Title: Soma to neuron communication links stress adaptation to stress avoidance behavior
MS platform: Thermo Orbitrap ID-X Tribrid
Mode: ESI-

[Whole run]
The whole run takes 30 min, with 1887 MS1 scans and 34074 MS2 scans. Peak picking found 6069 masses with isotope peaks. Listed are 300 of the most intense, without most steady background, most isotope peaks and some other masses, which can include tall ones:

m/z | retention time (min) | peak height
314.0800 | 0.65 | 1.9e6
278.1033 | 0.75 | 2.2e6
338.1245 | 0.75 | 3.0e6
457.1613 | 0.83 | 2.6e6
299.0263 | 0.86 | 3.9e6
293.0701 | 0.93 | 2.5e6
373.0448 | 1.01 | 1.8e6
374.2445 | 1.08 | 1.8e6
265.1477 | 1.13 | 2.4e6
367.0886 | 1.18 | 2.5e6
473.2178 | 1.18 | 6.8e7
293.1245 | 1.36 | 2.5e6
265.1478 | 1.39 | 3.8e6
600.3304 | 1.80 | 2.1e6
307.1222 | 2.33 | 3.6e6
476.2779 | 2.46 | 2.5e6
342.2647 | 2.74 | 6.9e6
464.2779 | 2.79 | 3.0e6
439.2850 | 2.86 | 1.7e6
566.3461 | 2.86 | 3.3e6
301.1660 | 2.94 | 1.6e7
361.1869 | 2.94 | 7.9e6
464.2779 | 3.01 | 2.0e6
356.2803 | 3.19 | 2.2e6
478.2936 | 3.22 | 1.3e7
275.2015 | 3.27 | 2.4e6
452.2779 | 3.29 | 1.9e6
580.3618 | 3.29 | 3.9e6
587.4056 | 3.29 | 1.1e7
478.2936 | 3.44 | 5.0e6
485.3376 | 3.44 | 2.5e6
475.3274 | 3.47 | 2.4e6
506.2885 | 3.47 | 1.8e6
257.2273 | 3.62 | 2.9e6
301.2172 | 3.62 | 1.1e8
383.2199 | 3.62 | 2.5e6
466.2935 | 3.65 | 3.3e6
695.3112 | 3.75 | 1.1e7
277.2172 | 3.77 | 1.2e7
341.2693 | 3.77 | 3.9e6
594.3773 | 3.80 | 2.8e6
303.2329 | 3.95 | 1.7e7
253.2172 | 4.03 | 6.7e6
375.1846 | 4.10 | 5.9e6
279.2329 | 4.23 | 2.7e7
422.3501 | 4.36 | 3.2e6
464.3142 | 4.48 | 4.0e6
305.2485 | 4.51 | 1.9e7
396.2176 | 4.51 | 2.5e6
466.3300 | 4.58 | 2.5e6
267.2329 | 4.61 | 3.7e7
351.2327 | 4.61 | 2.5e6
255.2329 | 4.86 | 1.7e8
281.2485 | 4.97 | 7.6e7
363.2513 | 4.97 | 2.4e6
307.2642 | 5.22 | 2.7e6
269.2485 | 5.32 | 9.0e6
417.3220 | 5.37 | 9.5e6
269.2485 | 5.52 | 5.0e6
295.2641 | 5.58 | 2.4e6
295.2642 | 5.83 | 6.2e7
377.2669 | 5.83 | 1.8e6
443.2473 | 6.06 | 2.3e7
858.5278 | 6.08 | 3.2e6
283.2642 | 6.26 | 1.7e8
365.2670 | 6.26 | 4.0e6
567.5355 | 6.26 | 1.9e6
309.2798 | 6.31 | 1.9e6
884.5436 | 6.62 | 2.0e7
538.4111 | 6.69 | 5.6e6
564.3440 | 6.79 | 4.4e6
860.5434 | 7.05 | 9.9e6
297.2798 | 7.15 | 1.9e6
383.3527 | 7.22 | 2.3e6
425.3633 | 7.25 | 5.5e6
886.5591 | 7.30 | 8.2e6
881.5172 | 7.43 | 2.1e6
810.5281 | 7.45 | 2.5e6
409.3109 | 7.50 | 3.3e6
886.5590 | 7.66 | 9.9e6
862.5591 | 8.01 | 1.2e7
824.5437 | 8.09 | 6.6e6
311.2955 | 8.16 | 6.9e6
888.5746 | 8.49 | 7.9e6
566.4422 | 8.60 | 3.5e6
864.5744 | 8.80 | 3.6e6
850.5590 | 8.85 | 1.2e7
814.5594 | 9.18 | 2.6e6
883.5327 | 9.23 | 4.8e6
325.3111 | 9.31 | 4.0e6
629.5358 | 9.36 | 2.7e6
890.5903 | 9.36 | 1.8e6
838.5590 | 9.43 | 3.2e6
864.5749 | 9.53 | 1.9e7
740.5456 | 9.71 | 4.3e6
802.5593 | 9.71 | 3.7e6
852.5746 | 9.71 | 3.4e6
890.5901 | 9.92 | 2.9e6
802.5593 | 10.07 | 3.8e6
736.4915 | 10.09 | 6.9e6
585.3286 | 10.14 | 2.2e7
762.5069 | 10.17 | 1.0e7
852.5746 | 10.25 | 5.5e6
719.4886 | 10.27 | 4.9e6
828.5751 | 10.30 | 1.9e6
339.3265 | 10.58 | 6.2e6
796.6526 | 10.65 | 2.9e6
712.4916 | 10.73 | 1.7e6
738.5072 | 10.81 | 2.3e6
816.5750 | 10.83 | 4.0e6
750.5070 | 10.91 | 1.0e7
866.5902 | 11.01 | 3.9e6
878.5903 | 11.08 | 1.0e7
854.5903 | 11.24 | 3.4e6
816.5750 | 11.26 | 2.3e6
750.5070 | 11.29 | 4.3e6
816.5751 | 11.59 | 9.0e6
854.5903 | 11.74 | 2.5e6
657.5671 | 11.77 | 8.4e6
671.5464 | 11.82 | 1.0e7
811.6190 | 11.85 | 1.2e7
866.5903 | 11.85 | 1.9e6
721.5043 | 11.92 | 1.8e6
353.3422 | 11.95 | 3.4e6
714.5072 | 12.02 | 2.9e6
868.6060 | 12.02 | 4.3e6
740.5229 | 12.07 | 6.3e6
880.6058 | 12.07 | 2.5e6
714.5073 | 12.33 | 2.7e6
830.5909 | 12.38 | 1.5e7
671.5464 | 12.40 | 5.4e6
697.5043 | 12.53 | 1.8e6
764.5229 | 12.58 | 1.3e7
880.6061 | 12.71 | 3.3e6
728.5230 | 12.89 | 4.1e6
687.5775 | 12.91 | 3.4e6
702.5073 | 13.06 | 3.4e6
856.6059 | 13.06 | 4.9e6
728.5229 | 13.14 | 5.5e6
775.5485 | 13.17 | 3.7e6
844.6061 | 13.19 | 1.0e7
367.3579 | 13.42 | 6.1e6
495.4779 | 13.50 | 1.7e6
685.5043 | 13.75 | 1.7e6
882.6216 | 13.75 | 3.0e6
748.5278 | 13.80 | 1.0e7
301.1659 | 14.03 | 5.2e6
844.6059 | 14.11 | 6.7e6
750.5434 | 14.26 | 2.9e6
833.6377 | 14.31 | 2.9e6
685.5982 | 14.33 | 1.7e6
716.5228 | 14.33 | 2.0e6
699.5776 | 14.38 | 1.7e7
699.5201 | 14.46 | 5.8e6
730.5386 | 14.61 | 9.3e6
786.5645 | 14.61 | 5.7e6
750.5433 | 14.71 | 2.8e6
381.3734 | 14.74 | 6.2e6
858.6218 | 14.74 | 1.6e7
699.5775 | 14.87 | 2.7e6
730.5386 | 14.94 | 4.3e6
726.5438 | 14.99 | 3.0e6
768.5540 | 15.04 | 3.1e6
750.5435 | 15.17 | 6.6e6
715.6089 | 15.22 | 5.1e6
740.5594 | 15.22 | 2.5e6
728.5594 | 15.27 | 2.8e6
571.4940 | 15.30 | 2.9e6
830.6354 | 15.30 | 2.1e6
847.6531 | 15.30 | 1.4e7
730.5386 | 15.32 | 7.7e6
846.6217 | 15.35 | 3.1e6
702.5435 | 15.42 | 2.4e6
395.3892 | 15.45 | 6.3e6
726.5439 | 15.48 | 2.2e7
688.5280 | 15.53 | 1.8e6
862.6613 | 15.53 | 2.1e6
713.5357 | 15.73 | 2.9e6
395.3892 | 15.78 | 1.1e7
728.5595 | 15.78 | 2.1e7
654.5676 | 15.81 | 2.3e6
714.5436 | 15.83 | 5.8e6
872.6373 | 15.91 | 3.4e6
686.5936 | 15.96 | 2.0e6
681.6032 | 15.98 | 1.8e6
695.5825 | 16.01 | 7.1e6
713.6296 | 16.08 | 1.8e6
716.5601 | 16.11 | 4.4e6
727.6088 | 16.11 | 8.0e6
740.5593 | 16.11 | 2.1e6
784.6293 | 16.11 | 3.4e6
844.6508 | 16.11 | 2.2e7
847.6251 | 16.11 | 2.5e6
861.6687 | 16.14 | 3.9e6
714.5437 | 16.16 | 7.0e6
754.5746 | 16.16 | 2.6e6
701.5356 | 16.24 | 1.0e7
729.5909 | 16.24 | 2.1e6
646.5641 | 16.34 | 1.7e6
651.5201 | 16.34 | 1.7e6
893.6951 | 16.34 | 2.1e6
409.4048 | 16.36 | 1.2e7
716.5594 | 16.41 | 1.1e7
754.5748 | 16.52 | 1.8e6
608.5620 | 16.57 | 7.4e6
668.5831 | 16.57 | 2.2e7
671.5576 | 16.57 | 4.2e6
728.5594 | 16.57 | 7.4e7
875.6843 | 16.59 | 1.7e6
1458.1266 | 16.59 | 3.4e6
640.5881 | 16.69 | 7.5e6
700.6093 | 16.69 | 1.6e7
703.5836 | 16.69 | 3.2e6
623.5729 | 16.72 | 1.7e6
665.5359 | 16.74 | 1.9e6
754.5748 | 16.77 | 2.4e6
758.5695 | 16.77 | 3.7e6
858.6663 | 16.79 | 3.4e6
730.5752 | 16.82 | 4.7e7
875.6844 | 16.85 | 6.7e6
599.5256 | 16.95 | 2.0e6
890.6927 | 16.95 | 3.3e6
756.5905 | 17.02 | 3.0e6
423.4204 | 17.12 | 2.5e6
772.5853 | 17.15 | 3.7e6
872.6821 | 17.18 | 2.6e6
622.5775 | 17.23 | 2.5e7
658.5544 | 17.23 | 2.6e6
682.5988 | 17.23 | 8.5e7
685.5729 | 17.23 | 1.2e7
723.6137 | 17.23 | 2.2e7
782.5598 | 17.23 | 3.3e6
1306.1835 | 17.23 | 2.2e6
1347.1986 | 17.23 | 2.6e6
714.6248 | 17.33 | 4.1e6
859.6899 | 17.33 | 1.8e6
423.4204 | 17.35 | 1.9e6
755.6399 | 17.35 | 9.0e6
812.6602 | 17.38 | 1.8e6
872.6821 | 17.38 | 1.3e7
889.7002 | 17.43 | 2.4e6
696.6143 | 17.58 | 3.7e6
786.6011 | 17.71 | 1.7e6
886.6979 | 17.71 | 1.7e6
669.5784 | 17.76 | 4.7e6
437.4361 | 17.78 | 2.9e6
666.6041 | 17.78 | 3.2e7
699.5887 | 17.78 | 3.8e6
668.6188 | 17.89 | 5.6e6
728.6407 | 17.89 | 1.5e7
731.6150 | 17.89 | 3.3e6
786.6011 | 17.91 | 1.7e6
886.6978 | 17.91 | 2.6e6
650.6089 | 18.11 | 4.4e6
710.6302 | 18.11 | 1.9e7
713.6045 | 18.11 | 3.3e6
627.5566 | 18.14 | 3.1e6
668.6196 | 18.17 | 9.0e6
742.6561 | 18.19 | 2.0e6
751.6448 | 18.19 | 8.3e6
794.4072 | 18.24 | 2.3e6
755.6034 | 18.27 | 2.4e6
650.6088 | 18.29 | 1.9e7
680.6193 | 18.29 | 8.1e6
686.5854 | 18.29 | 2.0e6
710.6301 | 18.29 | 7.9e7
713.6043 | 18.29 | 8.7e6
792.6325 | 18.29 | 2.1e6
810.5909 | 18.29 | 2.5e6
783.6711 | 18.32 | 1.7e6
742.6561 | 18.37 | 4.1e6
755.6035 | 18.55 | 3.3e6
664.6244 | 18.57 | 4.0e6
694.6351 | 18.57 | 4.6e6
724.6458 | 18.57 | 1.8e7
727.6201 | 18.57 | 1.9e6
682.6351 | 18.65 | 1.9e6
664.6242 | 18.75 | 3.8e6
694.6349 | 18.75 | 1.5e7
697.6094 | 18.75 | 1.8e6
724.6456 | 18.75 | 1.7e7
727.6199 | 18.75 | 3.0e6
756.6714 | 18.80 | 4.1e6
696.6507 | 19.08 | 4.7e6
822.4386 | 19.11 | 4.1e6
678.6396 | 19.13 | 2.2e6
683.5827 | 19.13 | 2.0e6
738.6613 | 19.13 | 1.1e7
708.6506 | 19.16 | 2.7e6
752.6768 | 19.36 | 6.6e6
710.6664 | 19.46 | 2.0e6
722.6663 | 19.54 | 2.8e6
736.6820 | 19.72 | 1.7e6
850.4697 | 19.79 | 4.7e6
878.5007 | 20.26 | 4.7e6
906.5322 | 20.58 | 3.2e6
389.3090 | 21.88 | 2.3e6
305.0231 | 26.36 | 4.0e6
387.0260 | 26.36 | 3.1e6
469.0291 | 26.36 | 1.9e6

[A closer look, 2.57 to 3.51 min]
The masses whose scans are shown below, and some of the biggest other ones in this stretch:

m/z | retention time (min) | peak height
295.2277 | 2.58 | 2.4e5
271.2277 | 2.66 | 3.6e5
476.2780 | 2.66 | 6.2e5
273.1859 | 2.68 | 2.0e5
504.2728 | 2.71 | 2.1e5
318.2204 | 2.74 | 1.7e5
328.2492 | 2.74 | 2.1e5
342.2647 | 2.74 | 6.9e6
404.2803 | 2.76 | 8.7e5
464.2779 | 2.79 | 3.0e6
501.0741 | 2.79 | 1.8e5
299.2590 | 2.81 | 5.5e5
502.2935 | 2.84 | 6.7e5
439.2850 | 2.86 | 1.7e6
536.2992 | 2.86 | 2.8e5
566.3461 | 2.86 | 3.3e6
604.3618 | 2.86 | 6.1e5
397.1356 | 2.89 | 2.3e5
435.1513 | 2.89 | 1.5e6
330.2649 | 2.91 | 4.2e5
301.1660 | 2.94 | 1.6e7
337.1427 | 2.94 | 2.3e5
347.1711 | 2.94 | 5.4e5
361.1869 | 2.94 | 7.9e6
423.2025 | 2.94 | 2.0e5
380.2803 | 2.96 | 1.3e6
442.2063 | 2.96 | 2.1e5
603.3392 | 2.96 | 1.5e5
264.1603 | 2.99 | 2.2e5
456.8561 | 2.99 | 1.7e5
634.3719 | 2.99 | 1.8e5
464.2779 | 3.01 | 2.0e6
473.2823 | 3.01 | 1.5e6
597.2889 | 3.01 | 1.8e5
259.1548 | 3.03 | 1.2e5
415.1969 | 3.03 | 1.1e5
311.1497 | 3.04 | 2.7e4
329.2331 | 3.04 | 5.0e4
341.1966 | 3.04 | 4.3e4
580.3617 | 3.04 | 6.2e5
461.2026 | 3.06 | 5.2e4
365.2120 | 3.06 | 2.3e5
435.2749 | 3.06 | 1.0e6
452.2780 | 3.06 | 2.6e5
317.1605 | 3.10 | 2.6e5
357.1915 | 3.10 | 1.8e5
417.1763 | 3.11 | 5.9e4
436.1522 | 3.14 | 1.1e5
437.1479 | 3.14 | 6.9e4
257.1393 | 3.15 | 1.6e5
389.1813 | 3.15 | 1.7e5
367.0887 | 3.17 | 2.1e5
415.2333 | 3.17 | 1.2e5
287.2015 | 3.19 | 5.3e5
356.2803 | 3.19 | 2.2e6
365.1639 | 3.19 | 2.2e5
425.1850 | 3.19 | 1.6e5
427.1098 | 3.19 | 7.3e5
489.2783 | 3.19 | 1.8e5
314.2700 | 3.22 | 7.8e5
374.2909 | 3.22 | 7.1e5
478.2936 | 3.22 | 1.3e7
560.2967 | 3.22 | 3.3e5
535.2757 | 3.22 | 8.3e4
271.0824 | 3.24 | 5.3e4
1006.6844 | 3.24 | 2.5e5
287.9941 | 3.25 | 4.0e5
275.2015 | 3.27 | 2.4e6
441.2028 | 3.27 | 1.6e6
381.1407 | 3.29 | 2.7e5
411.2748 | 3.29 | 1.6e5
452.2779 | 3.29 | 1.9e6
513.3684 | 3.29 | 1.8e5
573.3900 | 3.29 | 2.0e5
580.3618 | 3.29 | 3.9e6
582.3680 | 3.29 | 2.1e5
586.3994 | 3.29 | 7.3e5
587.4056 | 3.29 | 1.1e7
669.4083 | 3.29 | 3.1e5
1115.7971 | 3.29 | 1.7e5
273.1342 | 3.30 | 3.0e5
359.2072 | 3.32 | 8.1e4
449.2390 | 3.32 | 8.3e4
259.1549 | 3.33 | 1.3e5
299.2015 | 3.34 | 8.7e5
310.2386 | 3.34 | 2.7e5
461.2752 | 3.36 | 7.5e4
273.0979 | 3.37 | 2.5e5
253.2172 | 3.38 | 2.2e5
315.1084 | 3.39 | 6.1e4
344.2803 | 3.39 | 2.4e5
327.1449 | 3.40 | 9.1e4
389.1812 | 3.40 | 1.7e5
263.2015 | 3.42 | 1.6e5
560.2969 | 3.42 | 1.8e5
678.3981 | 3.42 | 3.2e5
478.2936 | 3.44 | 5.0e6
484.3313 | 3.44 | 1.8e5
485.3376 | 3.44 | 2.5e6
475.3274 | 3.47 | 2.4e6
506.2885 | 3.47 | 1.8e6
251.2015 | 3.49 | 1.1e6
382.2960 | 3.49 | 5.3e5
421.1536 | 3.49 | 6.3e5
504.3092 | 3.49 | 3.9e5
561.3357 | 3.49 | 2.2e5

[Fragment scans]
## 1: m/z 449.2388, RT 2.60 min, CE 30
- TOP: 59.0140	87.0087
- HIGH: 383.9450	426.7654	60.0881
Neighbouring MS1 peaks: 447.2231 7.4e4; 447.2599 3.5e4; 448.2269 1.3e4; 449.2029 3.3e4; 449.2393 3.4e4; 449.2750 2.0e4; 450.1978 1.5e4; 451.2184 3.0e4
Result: Ion formula C21H37O10-; adduct and structure open. This ion alone may not settle the call. (p = 0.92).
Peak formulas, by exact mass: 87.0087 C3H3O3-; 59.0140 C2H3O2-

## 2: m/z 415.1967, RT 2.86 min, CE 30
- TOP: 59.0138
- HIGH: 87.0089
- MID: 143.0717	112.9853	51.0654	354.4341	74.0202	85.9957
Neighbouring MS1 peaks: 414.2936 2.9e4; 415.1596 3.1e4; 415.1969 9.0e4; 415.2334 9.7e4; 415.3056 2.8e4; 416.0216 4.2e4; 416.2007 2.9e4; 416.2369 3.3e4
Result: Best ion formula, uncertain: C20H31O9-. (p = 0.71) The spectrum may be mixed.
Peak formulas, by exact mass: 143.0717 C7H11O3-; 87.0089 C3H3O3-; 59.0138 C2H3O2-

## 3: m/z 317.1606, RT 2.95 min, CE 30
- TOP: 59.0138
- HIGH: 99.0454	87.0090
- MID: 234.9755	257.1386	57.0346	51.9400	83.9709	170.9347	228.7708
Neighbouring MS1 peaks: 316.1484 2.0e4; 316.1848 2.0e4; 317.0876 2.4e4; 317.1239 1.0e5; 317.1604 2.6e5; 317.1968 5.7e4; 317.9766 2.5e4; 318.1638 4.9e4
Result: Best ion formula, uncertain: C15H25O7-. (p = 0.69).
Peak formulas, by exact mass: 257.1386 C13H21O5- (loss of C2H4O2); 99.0454 C5H7O2-; 87.0090 C3H3O3-; 59.0138 C2H3O2-; 57.0346 C3H5O-

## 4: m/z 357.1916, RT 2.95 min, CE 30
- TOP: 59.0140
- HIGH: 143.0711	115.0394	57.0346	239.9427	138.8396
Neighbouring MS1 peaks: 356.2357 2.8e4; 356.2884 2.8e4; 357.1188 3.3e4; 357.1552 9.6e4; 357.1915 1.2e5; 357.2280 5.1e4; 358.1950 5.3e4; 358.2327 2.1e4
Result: Ion formula C18H29O7-; adduct and structure open. (p = 0.99).
Peak formulas, by exact mass: 143.0711 C7H11O3-; 115.0394 C5H7O3-; 59.0140 C2H3O2-; 57.0346 C3H5O-

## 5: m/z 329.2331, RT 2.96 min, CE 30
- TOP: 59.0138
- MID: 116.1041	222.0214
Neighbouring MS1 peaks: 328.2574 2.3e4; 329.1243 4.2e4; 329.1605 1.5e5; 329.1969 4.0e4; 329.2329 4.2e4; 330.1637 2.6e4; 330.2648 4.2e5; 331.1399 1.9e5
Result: Ion formula C18H33O5-; adduct and structure open. (p = 0.91).
Peak formulas, by exact mass: 59.0138 C2H3O2-

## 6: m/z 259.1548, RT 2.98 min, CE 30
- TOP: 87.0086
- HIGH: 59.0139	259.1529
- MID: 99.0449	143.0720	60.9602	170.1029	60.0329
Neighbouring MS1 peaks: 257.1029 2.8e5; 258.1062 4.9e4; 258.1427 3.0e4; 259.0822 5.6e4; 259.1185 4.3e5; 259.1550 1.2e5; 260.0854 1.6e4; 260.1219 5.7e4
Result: Ion formula C13H23O5-; adduct and structure open. (p = 1.00).
Peak formulas, by exact mass: 259.1529 C13H23O5- (precursor); 143.0720 C7H11O3-; 99.0449 C5H7O2-; 87.0086 C3H3O3-; 59.0139 C2H3O2-

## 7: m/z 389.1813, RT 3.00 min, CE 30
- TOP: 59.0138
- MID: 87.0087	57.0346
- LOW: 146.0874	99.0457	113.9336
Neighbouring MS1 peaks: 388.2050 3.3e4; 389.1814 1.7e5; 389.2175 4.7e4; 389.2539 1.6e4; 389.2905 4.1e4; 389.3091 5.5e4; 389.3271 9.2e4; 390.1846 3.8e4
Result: Ion formula C18H29O9-; adduct and structure open. (p = 0.99).
Peak formulas, by exact mass: 99.0457 C5H7O2-; 87.0087 C3H3O3-; 59.0138 C2H3O2-; 57.0346 C3H5O-

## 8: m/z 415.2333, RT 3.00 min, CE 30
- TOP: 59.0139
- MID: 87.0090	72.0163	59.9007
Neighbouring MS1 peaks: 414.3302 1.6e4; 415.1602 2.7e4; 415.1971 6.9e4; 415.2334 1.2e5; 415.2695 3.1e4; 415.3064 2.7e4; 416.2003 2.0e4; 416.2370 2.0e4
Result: Ion formula C21H35O8-; adduct and structure open. (p = 0.93).
Peak formulas, by exact mass: 87.0090 C3H3O3-; 59.0139 C2H3O2-

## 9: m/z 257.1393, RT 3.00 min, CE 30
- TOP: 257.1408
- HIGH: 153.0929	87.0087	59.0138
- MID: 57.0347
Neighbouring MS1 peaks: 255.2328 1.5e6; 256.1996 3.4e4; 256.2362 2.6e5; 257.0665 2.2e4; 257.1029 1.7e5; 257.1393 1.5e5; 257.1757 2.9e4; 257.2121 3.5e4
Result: Ion formula C13H21O5-; adduct and structure open. (p = 0.99).
Peak formulas, by exact mass: 257.1408 C13H21O5- (precursor); 153.0929 C9H13O2-; 87.0087 C3H3O3-; 59.0138 C2H3O2-; 57.0347 C3H5O-

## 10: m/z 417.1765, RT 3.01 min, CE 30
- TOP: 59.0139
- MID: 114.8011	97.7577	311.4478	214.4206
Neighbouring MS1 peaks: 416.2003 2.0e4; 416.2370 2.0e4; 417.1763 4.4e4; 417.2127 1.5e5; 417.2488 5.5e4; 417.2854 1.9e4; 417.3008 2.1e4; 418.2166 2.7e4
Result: Ion formula C19H29O10-; adduct and structure open. A better scan would help confirm this. (p = 0.94) The spectrum may be mixed.
Peak formulas, by exact mass: 59.0139 C2H3O2-

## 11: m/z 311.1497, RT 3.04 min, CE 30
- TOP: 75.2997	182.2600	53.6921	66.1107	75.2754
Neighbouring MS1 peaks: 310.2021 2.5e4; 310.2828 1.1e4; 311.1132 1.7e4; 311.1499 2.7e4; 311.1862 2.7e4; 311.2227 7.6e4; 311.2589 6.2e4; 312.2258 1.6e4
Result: Best ion formula, uncertain: C16H23O6-. This ion alone may not settle the call. The spectrum may be mixed.

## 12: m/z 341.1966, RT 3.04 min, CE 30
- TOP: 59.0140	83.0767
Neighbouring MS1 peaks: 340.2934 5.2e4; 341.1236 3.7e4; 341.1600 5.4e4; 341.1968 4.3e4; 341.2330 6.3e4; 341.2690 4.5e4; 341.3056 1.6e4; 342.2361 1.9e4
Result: Best ion formula, uncertain: C18H29O6-. This ion alone may not settle the call. (p = 0.82) The spectrum may be mixed.
Peak formulas, by exact mass: 59.0140 C2H3O2-

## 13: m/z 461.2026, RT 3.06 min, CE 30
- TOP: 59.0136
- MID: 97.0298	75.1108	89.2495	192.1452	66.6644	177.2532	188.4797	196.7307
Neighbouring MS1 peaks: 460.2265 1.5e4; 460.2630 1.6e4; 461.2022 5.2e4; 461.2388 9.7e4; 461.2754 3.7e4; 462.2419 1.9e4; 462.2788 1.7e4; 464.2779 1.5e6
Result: Ion formula C21H33O11-; adduct and structure open. A better scan would help confirm this. Some main peaks are unassigned, so the spectrum may be mixed. The spectrum may be mixed.

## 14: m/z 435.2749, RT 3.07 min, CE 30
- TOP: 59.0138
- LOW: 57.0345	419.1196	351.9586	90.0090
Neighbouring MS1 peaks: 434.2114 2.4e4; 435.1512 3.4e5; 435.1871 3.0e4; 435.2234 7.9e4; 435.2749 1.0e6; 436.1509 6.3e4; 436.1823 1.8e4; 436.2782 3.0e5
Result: Ion formula C25H39O6-; adduct and structure open. A better scan would help confirm this. (p = 0.93).
Peak formulas, by exact mass: 59.0138 C2H3O2-

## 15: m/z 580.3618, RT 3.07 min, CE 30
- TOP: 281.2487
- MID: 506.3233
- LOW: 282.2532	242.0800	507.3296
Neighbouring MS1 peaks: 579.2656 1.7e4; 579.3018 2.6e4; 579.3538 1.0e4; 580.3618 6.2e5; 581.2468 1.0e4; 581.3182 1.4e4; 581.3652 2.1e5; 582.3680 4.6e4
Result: A weak lead: LPC 18:1, C26H52NO7P, [M+CH3COO]-. (p = 0.57).
Peak formulas, by exact mass: 281.2487 C18H33O2-

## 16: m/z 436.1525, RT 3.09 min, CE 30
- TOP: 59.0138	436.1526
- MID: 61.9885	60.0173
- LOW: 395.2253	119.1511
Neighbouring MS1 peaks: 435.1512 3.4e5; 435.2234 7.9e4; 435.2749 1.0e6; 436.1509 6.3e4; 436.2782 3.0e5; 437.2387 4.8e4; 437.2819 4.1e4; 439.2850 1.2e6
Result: Ranked ion formulas (unconfirmed): C21H27NO7P-, score 0.43. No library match. The spectrum may be mixed.

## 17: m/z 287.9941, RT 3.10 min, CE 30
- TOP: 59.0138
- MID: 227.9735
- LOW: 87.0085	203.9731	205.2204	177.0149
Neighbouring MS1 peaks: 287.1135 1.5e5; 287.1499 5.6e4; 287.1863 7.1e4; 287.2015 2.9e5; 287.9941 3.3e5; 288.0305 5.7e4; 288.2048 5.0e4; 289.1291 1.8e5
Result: Ranked ion formulas (unconfirmed): C8H8N3O5P2-, score 0.60; C6H11NO8PS-, score 0.22. Top candidate: [M-H]- of C8H9N3O5P2. Under C8H8N3O5P2-: fragments: 227.9735 C6H4N3O3P2-, 203.9731 C4H4N3O3P2-, 59.0138 C2H3O2-. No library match. The spectrum may be mixed.

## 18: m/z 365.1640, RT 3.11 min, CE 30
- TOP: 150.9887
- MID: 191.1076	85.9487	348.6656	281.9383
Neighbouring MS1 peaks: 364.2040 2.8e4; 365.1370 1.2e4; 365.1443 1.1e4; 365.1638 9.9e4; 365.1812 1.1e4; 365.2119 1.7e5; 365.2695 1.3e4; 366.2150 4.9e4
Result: Ranked ion formulas (unconfirmed): C16H29O7S-, score 0.29. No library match. The spectrum may be mixed.

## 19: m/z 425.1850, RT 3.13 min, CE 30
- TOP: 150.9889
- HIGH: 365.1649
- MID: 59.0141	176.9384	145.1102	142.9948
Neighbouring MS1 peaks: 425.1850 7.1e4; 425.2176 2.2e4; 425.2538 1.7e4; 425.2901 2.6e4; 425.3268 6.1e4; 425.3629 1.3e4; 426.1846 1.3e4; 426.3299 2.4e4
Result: Losses from the precursor: C2H4O2 to 365.1649. No formula scored well. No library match. The spectrum may be mixed.

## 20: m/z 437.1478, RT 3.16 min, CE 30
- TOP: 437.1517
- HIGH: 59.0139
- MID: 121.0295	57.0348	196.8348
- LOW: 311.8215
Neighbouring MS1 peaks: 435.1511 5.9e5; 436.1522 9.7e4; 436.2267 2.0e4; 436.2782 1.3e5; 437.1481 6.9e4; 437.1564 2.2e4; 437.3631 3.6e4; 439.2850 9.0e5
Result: Ranked ion formulas (unconfirmed): C20H26N2O7P-, score 0.19. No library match. The spectrum may be mixed.

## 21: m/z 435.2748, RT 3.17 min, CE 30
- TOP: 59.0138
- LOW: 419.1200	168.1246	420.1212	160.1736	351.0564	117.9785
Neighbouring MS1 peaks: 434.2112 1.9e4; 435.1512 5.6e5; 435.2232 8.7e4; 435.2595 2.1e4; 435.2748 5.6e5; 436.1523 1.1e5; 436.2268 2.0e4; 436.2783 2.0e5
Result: Ion formula C25H39O6-; adduct and structure open. A better scan would help confirm this. (p = 0.91) The spectrum may be mixed.
Peak formulas, by exact mass: 59.0138 C2H3O2-

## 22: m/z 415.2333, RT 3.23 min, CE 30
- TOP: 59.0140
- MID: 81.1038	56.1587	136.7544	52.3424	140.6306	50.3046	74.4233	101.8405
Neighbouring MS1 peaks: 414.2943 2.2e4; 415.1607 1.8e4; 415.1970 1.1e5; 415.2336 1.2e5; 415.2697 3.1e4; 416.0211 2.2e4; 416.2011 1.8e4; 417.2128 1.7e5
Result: Ion formula C21H35O8-; adduct and structure open. A better scan would help confirm this. Some main peaks are unassigned, so the spectrum may be mixed. The spectrum may be mixed.

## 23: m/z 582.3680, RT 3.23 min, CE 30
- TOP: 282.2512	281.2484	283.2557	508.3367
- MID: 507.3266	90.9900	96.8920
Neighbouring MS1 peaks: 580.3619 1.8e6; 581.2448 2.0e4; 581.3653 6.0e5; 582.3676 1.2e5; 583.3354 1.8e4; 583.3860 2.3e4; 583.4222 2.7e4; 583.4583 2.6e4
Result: Ion formula C28H55NO9P-; adduct and structure open. What was isolated is the M+2 isotope of that ion.

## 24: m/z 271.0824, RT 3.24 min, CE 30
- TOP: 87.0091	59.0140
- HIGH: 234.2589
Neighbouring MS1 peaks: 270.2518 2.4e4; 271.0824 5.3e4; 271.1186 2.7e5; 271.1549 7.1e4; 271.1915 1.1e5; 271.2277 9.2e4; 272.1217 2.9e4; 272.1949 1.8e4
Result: Best ion formula, uncertain: C12H15O7-. (p = 0.64) The spectrum may be mixed.
Peak formulas, by exact mass: 87.0091 C3H3O3-; 59.0140 C2H3O2-

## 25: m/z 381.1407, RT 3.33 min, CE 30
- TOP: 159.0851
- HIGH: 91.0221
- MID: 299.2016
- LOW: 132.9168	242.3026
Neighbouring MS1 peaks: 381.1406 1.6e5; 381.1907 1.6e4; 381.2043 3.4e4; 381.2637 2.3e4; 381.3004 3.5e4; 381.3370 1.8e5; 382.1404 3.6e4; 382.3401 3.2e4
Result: Ranked ion formulas (unconfirmed): C19H26ClN2O2S-, score 0.35. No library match. The spectrum may be mixed.

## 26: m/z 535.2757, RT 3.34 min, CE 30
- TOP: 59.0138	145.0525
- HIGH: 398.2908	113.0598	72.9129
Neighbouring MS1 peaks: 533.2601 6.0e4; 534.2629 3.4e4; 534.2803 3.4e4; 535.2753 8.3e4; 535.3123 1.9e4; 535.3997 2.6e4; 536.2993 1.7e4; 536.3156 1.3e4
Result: Best ion formula, uncertain: C25H43O12-. This ion alone may not settle the call.

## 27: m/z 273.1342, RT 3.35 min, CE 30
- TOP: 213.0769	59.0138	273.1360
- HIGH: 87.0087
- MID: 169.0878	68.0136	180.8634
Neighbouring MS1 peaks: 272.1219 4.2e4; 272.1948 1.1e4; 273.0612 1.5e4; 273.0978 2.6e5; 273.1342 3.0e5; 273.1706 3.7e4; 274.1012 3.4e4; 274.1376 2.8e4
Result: Ranked ion formulas (unconfirmed): C13H21O6-, score 0.79. Top candidate: [M-H]- of C13H22O6. Under C13H21O6-: fragments: 213.0769 C10H13O5-, 169.0878 C9H13O3-, 87.0087 C3H3O3-, 59.0138 C2H3O2-. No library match. The spectrum may be mixed.

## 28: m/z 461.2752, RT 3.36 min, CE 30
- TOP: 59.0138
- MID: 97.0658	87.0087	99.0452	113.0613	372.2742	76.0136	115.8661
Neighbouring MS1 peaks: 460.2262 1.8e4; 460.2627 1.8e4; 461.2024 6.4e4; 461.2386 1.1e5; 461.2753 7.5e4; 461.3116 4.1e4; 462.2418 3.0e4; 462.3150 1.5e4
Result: Ranked ion formulas (unconfirmed): C23H41O9-, score 0.54. Under C23H41O9-: assigned ions: 113.0613 C6H9O2-, 99.0452 C5H7O2-, 97.0658 C6H9O-, 87.0087 C3H3O3-, 59.0138 C2H3O2-. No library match. The spectrum may be mixed.

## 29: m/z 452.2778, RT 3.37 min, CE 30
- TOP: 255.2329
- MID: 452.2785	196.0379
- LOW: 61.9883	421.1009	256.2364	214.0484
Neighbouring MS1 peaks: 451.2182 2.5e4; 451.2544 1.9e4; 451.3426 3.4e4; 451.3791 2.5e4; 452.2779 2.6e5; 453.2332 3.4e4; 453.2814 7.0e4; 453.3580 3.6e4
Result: Lipid: LPE 16:0 (C21H44NO7P, [M-H]-).
Peak formulas, by exact mass: 452.2785 C21H43NO7P- (precursor); 255.2329 C16H31O2-; 196.0379 C5H11NO5P-

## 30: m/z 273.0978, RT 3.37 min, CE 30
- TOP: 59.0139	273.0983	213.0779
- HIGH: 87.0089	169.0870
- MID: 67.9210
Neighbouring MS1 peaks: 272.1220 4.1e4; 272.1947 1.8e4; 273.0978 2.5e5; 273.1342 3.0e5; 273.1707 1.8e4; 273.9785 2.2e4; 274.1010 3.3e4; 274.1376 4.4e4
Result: Ion formula C12H17O7-; adduct and structure open. (p = 0.99).
Peak formulas, by exact mass: 273.0983 C12H17O7- (precursor); 169.0870 C9H13O3-; 87.0089 C3H3O3-; 59.0139 C2H3O2-

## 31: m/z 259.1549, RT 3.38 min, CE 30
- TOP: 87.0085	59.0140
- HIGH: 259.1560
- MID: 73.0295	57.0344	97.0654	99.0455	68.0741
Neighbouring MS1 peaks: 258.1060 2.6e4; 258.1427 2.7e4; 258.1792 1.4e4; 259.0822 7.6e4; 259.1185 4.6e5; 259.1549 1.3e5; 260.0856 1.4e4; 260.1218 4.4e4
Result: Ion formula C13H23O5-; adduct and structure open. (p = 1.00).
Peak formulas, by exact mass: 259.1560 C13H23O5- (precursor); 99.0455 C5H7O2-; 97.0654 C6H9O-; 87.0085 C3H3O3-; 73.0295 C3H5O2-; 59.0140 C2H3O2-; 57.0344 C3H5O-

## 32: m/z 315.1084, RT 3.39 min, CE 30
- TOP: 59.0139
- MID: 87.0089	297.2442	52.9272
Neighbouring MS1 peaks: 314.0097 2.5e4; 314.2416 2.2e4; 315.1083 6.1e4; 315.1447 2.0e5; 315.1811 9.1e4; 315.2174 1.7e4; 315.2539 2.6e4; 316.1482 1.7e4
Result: Best ion formula, uncertain: C14H19O8-. This ion alone may not settle the call. (p = 0.68) The spectrum may be mixed.
Peak formulas, by exact mass: 87.0089 C3H3O3-; 59.0139 C2H3O2-

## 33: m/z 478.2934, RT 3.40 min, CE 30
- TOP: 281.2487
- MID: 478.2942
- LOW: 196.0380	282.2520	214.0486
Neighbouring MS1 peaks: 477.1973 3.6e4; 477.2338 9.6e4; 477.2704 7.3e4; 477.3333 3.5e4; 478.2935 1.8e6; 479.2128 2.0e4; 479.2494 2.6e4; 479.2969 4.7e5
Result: LPE 18:1, C23H46NO7P, [M-H]-; lysophosphatidylethanolamine by its class-specific fragments.
Peak formulas, by exact mass: 478.2942 C23H45NO7P- (precursor); 281.2487 C18H33O2-; 196.0380 C5H11NO5P-

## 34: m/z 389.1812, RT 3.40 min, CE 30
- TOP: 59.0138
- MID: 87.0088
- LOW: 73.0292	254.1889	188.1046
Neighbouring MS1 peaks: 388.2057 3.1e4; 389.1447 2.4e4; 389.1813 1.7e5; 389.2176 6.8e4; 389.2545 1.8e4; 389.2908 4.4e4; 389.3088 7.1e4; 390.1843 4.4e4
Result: Ion formula C18H29O9-; adduct and structure open. (p = 0.97).
Peak formulas, by exact mass: 87.0088 C3H3O3-; 73.0292 C3H5O2-; 59.0138 C2H3O2-

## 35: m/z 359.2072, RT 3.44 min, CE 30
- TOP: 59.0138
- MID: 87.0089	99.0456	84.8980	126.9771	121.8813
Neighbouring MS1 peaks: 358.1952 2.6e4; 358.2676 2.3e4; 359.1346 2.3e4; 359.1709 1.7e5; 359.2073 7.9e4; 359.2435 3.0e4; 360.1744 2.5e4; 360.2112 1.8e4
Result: Ion formula C18H31O7-; adduct and structure open. (p = 0.96).
Peak formulas, by exact mass: 99.0456 C5H7O2-; 87.0089 C3H3O3-; 59.0138 C2H3O2-

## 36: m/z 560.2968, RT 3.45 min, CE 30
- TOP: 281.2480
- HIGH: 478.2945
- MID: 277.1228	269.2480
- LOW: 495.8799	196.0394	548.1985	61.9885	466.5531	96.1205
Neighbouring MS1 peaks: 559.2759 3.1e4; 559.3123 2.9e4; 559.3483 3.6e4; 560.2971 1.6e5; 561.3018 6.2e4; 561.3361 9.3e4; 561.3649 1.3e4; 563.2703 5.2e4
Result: Appears at about the same time as scan 33, and the two masses fit one molecule, C23H46NO7P, as [M-H]- there and [M-H+CH3COONa]- here. Going by this scan only: Ranked ion formulas (unconfirmed): C29H42N3O8-, score 0.27. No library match.

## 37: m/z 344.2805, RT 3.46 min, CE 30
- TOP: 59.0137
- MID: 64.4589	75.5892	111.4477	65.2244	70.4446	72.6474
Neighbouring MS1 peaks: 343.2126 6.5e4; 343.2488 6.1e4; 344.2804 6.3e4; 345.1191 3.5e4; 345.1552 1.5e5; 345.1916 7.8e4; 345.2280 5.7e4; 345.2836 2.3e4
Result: Ion formula C19H38NO4-; adduct and structure open. A better scan would help confirm this. (p = 0.98).
Peak formulas, by exact mass: 59.0137 C2H3O2-

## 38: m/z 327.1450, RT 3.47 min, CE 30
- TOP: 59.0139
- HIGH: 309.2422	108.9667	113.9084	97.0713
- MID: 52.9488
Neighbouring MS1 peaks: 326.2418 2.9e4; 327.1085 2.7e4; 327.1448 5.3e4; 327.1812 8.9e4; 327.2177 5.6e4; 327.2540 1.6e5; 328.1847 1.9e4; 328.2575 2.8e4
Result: Best ion formula, uncertain: C16H23O7-. A better scan would help confirm this. The spectrum may be mixed.

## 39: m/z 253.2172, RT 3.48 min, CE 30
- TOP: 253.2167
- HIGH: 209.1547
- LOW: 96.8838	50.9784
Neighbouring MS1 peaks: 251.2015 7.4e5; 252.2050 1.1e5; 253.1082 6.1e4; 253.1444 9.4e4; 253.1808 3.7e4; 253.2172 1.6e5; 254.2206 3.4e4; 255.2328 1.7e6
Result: Best ion formula, uncertain: C16H29O2-. May be an in-source fragment. (p = 0.89) The spectrum may be mixed.
Peak formulas, by exact mass: 253.2167 C16H29O2- (precursor); 209.1547 C13H21O2- (loss of C3H8)

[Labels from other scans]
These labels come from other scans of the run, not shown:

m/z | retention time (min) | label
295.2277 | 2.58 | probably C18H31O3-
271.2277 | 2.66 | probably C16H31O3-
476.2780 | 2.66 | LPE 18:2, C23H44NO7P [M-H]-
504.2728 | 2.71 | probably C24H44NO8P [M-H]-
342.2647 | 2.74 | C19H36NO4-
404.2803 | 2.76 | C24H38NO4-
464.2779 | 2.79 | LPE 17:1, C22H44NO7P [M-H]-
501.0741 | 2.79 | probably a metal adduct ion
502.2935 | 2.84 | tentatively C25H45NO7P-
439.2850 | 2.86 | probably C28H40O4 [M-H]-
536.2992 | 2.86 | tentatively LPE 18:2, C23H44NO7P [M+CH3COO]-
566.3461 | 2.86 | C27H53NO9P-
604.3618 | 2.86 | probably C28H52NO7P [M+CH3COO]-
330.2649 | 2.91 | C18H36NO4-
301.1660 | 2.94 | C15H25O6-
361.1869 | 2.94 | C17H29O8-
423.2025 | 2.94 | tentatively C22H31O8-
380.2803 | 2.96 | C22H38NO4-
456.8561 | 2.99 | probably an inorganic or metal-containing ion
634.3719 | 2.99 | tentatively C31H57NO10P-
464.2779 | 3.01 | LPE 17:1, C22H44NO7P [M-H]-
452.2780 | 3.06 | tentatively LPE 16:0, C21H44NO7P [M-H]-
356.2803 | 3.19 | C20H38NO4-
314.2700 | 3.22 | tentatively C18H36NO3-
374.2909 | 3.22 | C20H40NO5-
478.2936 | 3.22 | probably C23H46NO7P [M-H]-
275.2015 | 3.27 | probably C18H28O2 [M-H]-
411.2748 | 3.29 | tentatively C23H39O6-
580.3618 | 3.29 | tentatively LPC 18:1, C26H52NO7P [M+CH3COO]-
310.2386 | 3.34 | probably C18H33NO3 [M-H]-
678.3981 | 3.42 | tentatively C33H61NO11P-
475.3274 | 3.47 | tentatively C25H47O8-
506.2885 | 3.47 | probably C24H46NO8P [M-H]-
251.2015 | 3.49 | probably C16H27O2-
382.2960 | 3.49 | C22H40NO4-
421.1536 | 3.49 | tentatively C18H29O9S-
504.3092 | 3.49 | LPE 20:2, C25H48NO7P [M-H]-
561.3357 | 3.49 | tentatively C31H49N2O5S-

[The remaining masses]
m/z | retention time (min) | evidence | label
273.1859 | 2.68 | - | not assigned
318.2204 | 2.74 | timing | probably [M+Cl]- of the molecule that gives 342.2647 (C17H33NO2)
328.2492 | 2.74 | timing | probably [M+HCOO]- of the molecule that gives 342.2647 (C17H33NO2)
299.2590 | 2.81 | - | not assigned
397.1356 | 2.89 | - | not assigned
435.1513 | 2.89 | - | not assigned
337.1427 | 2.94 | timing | probably [M+Cl]- of the molecule that gives 301.1660 (C15H26O6)
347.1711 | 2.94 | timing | probably [M+HCOO]- of the molecule that gives 301.1660 (C15H26O6)
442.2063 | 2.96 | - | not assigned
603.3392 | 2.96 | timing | probably [2M-H]- of the molecule that gives 301.1660 (C15H26O6)
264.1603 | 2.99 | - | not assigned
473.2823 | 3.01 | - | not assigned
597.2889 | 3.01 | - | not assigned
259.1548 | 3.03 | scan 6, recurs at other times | C13H23O5- (perhaps background, or a peak's tail)
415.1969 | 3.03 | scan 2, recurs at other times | tentatively C20H31O9- (the spectrum may be mixed) (perhaps background, or a peak's tail)
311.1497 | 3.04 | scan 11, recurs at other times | tentatively C16H23O6- (the spectrum may be mixed) (perhaps background, or a peak's tail)
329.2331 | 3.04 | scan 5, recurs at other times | C18H33O5- (perhaps background, or a peak's tail)
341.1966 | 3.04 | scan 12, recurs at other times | tentatively C18H29O6- (the spectrum may be mixed) (perhaps background, or a peak's tail)
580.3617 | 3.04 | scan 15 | tentatively LPC 18:1, C26H52NO7P [M+CH3COO]-
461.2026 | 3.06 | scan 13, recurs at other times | probably C21H33O11- (the spectrum may be mixed) (perhaps background, or a peak's tail)
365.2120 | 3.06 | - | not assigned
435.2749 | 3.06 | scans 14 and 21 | probably C25H39O6-
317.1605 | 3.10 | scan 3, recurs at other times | tentatively C15H25O7- (perhaps background, or a peak's tail)
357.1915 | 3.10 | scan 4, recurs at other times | C18H29O7- (perhaps background, or a peak's tail)
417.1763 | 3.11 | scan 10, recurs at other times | probably C19H29O10- (the spectrum may be mixed) (perhaps background, or a peak's tail)
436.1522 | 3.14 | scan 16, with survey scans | probably an isotope peak of 435.1512
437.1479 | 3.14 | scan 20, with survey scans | probably an isotope peak of 435.1512
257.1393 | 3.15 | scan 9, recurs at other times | C13H21O5- (perhaps background, or a peak's tail)
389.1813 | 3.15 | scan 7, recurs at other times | C18H29O9- (perhaps background, or a peak's tail)
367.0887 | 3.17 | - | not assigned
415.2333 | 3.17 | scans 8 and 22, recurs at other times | C21H35O8- (perhaps background, or a peak's tail)
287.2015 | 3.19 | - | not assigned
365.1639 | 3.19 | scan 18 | not assigned
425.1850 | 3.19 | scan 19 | not assigned
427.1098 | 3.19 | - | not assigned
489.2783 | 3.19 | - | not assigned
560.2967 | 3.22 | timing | probably [M-H+CH3COONa]- of the molecule that gives 478.2936 (C23H46NO7P)
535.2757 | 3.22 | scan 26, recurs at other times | tentatively C25H43O12- (perhaps background, or a peak's tail)
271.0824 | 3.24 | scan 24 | tentatively C12H15O7- (the spectrum may be mixed)
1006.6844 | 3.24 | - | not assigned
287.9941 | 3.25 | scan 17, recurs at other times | not assigned (perhaps background, or a peak's tail)
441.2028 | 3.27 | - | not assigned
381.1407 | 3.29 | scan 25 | not assigned
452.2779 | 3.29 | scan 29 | LPE 16:0, C21H44NO7P [M-H]-
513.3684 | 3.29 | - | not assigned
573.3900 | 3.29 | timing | probably [2M+Na-2H]- of the molecule that gives 275.2015 (C18H28O2)
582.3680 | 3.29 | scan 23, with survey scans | probably an isotope peak of 580.3618
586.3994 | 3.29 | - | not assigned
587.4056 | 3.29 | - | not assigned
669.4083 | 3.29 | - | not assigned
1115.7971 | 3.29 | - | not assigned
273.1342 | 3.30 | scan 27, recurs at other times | not assigned (perhaps background, or a peak's tail)
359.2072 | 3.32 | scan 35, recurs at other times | C18H31O7- (perhaps background, or a peak's tail)
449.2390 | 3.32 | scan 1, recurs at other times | probably C21H37O10- (perhaps background, or a peak's tail)
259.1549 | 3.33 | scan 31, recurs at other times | C13H23O5- (perhaps background, or a peak's tail)
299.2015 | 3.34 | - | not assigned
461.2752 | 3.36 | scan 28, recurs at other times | not assigned (perhaps background, or a peak's tail)
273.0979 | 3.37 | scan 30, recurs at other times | C12H17O7- (perhaps background, or a peak's tail)
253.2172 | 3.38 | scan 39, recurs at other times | tentatively C16H29O2- (the spectrum may be mixed) (perhaps background, or a peak's tail)
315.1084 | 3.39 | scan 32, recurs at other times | tentatively C14H19O8- (the spectrum may be mixed) (perhaps background, or a peak's tail)
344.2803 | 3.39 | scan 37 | probably C19H38NO4-
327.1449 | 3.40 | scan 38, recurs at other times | tentatively C16H23O7- (the spectrum may be mixed) (perhaps background, or a peak's tail)
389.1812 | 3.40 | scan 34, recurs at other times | C18H29O9- (perhaps background, or a peak's tail)
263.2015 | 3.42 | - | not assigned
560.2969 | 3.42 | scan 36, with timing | probably [M-H+CH3COONa]- of the molecule that gives 478.2936 (LPE 18:1)
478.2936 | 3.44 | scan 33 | LPE 18:1, C23H46NO7P [M-H]-
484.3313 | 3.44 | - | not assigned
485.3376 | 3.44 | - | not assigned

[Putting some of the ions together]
- At 2.74 min, 3 masses probably come from one molecule, C17H33NO2: 342.2647 [M+CH3COO]-, 328.2492 [M+HCOO]- and 318.2204 [M+Cl]-.
- At 2.94 min, 4 masses probably come from one molecule, C15H26O6: 301.1660 [M-H]-, 347.1711 [M+HCOO]-, 337.1427 [M+Cl]- and 603.3392 [2M-H]-.
- At 3.22 min, 2 masses probably come from one molecule, C23H46NO7P: 478.2936 [M-H]- and 560.2967 [M-H+CH3COONa]-.
- At 3.27 min, 2 masses probably come from one molecule, C18H28O2: 275.2015 [M-H]- and 573.3900 [2M+Na-2H]-.
- At 3.44 min, 2 masses probably come from one molecule, LPE 18:1 (C23H46NO7P): 478.2936 [M-H]- and 560.2969 [M-H+CH3COONa]-.